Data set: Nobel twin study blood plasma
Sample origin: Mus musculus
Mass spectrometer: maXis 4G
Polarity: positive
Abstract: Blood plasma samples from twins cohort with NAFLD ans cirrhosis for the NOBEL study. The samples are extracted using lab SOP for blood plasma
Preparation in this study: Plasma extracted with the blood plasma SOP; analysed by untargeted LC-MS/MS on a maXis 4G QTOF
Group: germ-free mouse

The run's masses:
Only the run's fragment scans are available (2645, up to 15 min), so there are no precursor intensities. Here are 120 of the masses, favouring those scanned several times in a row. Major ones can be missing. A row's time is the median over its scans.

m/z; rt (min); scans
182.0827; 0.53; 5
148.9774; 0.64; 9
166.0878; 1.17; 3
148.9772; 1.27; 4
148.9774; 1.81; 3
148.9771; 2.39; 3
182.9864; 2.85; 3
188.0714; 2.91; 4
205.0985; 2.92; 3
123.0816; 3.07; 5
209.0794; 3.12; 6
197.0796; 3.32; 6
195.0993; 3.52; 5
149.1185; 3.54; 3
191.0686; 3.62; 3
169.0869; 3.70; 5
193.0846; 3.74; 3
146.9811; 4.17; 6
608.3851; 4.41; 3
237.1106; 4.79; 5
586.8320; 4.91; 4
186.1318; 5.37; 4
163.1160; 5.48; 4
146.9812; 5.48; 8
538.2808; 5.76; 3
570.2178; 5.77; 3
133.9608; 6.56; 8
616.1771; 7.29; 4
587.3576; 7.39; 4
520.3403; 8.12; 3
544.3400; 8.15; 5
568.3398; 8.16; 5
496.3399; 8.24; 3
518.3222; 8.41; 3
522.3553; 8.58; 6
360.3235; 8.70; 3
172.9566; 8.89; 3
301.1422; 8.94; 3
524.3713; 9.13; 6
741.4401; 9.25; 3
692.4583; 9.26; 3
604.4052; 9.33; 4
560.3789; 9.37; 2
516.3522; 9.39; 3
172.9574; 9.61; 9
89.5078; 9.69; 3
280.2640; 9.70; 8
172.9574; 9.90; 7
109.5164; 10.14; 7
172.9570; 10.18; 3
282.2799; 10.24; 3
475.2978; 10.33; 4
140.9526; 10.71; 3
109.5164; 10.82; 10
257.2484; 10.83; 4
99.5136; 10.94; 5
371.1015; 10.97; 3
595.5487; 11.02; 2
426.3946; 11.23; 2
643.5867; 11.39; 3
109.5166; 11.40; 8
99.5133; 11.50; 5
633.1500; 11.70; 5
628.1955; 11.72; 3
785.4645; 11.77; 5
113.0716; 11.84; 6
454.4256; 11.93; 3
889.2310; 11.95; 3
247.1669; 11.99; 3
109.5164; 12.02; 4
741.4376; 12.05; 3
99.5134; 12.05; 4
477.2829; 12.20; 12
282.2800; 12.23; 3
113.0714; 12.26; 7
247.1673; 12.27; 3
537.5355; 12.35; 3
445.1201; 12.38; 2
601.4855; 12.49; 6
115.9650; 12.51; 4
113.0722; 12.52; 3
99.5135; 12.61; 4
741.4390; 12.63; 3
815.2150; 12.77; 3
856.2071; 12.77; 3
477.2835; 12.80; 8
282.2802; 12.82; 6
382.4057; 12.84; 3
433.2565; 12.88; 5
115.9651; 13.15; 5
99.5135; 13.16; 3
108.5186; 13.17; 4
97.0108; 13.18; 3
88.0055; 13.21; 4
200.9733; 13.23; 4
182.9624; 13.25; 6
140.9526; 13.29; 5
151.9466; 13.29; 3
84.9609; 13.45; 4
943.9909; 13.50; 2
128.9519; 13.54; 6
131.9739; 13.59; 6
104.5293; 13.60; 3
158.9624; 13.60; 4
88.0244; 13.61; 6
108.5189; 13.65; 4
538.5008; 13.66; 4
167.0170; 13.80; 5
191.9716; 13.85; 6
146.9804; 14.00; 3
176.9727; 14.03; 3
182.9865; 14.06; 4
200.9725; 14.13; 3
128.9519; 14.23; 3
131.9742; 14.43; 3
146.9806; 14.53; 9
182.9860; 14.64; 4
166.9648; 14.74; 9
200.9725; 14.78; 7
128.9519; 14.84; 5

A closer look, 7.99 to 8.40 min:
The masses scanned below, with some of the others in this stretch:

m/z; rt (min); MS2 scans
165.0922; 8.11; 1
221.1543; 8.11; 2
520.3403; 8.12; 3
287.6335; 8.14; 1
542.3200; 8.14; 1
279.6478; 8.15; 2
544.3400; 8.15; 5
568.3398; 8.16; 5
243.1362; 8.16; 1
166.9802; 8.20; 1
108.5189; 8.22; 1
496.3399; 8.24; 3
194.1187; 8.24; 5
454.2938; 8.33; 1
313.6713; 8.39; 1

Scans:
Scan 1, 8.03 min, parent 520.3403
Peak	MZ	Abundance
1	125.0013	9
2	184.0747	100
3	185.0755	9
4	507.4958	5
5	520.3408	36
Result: Likely formula C26H50NO7P ([M+H]+, ion C26H51NO7P+). This scan alone may not settle the call. Confidence 0.75.
Assigned peaks: 125.0013 C2H6O4P+; 184.0747 C5H15NO4P+; 520.3408 C26H51NO7P+ precursor

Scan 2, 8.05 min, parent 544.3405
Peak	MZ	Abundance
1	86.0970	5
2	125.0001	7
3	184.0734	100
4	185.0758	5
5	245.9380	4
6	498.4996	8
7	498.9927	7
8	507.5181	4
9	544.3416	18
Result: Ion formula C28H51NO7P+; adduct and structure open.

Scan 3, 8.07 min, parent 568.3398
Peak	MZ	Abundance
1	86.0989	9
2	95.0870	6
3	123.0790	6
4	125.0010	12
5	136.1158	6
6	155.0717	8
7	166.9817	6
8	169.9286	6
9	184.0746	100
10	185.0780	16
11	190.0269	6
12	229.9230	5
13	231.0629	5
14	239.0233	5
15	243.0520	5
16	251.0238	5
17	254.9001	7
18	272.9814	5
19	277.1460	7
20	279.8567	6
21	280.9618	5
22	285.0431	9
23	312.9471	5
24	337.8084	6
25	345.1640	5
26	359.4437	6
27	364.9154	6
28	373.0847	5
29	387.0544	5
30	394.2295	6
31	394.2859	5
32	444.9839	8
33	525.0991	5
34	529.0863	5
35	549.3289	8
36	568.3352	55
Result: No formula scored well. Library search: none.

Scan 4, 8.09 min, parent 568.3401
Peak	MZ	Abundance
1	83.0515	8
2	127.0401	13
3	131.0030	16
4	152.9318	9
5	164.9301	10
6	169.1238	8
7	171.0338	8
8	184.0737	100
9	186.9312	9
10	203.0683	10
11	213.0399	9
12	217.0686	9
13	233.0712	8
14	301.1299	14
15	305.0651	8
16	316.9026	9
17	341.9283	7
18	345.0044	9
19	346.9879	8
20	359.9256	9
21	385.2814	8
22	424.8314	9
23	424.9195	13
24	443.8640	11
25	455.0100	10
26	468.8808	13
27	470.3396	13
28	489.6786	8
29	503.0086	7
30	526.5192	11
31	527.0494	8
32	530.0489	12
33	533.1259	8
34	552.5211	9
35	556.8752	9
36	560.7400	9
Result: Tentative composition C30H51NO7P+.

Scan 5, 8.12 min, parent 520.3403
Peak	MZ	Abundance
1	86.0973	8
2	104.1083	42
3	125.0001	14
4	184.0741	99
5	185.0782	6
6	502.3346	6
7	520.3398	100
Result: Fragments are those of a lysophosphatidylcholine. Mass fits LPC 18:2, C26H50NO7P, as [M+H]+. Double-bond position and branching are not determined.
Assigned peaks: 86.0973 C5H12N+; 104.1083 C5H14NO+; 125.0001 C2H6O4P+; 184.0741 C5H15NO4P+; 502.3346 C26H49NO6P+ (loss of H2O); 520.3398 C26H51NO7P+ precursor

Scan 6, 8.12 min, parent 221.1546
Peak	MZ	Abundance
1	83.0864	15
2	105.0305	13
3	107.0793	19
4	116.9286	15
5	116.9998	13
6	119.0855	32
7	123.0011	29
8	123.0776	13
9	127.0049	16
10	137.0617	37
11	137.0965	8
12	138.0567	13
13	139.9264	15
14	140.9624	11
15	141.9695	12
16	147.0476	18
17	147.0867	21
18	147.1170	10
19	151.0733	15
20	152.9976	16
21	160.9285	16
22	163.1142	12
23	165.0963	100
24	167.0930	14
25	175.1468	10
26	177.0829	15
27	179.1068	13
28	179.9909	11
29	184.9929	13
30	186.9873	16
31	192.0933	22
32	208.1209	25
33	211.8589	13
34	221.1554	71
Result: Ion formula C14H21O2+; adduct and structure open. This scan alone may not settle the call. Some main peaks are unassigned, so the spectrum may be mixed.

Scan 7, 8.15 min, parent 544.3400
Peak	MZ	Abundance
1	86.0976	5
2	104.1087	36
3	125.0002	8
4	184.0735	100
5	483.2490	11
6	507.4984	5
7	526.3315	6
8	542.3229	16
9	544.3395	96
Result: LPC 20:4, C28H50NO7P, [M+H]+; lysophosphatidylcholine by its class-specific fragments.
Assigned peaks: 86.0976 C5H12N+; 104.1087 C5H14NO+; 125.0002 C2H6O4P+; 526.3315 C28H49NO6P+ (loss of H2O); 544.3395 C28H51NO7P+ precursor

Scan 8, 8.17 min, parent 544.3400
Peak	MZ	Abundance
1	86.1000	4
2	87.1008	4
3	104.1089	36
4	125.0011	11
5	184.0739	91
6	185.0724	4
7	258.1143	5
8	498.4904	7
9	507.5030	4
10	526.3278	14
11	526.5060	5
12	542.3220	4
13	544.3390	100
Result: Ion formula C26H52NNaO7P+; adduct and structure open. This scan alone may not settle the call. Confidence 0.97.

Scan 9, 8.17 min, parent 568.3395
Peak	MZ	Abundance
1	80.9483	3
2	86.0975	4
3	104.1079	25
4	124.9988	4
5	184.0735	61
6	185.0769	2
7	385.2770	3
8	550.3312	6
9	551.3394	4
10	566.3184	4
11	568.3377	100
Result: [M+H]+ of LPC 22:6, C30H50NO7P (rule-based lipid annotation).
Assigned peaks: 86.0975 C5H12N+; 104.1079 C5H14NO+; 385.2770 C25H37O3+; 550.3312 C30H49NO6P+ (loss of H2O)

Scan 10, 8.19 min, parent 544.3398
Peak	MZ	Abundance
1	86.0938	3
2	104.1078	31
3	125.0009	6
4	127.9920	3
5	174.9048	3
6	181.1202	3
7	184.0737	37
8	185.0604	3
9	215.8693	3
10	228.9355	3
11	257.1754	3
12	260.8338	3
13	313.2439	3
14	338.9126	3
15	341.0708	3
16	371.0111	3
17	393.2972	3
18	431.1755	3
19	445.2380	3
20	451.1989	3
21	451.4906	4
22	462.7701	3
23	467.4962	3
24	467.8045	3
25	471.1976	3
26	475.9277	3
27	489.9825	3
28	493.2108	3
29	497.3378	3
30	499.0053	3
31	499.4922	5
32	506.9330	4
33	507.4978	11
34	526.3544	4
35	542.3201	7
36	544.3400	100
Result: [M+H]+ of LPC 20:4, C28H50NO7P (rule-based lipid annotation).
Assigned peaks: 104.1078 C5H14NO+; 125.0009 C2H6O4P+; 185.0604 C12H9O2+; 445.2380 C22H38O7P+ (loss of C6H13N); 544.3400 C28H51NO7P+ precursor

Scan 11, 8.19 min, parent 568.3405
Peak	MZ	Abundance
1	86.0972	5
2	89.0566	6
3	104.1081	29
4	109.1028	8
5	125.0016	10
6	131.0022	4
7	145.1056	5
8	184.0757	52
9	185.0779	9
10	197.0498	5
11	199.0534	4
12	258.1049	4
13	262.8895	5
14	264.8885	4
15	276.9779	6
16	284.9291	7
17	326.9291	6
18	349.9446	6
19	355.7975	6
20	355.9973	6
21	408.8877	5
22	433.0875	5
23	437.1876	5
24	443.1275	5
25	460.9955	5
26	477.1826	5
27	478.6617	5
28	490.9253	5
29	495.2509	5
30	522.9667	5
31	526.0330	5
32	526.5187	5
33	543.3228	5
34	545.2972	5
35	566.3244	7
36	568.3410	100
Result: LPC 22:6, C30H50NO7P, [M+H]+; lysophosphatidylcholine by its class-specific fragments. Double-bond position and branching are not determined.
Assigned peaks: 86.0972 C5H12N+; 104.1081 C5H14NO+; 109.1028 C8H13+; 125.0016 C2H6O4P+; 184.0757 C5H15NO4P+; 199.0534 C9H12O3P+; 568.3410 C30H51NO7P+ precursor

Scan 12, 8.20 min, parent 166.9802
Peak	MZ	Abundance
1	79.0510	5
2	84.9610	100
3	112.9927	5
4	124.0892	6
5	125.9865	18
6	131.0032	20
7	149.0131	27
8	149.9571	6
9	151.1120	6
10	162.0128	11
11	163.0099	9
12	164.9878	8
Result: Reads as iron adduct ion (FeC6H7O2+). Confidence 0.90.

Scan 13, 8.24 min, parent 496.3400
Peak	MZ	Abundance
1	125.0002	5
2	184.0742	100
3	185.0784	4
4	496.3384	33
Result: Ion formula C24H51NO7P+; adduct and structure open. Confidence 0.99.
Assigned peaks: 125.0002 C2H6O4P+; 184.0742 C5H15NO4P+; 496.3384 C24H51NO7P+ precursor

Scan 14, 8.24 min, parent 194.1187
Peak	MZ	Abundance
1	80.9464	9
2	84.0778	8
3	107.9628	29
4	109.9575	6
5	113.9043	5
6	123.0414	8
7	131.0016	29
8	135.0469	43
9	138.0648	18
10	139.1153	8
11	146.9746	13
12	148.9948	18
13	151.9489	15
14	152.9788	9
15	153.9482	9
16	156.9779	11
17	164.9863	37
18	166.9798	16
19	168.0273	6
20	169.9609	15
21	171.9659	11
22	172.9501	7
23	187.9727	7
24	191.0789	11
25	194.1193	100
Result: Tentative composition C11H16NO2+. This scan alone may not settle the call. Some main peaks are unassigned, so the spectrum may be mixed.

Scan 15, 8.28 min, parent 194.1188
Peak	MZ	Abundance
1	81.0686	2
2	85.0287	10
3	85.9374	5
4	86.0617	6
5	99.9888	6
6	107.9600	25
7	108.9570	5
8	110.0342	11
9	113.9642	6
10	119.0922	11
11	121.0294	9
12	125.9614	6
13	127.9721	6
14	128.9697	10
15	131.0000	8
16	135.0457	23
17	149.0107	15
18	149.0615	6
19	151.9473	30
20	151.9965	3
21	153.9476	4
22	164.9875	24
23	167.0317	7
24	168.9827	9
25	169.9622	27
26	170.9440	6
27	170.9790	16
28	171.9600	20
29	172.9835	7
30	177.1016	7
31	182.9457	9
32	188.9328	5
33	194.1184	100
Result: Tentative composition C11H16NO2+. This scan alone may not settle the call. Some main peaks are unassigned, so the spectrum may be mixed.

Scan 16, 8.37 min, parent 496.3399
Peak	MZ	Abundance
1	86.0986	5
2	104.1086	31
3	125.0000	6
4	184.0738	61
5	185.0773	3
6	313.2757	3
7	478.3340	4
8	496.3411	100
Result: Lipid: LPC 16:0 (C24H50NO7P, [M+H]+). Branching and the place of the chain on the backbone are not determined.
Assigned peaks: 104.1086 C5H14NO+; 125.0000 C2H6O4P+; 313.2757 C19H37O3+; 478.3340 C24H49NO6P+ (loss of H2O); 496.3411 C24H51NO7P+ precursor

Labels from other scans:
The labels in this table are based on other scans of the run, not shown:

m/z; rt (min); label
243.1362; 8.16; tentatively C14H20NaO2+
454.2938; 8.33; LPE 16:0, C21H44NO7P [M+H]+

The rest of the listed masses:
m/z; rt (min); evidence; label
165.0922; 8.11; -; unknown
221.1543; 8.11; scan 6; probably C14H21O2+ (the spectrum may be mixed)
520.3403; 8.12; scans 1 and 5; LPC 18:2, C26H50NO7P [M+H]+
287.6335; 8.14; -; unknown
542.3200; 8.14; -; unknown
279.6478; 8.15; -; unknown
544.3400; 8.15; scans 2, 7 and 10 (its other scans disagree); LPC 20:4, C28H50NO7P [M+H]+
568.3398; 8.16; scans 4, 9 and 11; LPC 22:6, C30H50NO7P [M+H]+
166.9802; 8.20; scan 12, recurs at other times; probably an iron adduct ion (perhaps background, or a peak's tail)
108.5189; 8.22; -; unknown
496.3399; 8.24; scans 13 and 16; LPC 16:0, C24H50NO7P [M+H]+
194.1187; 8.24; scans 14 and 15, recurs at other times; tentatively C11H16NO2+ (the spectrum may be mixed) (perhaps background, or a peak's tail)
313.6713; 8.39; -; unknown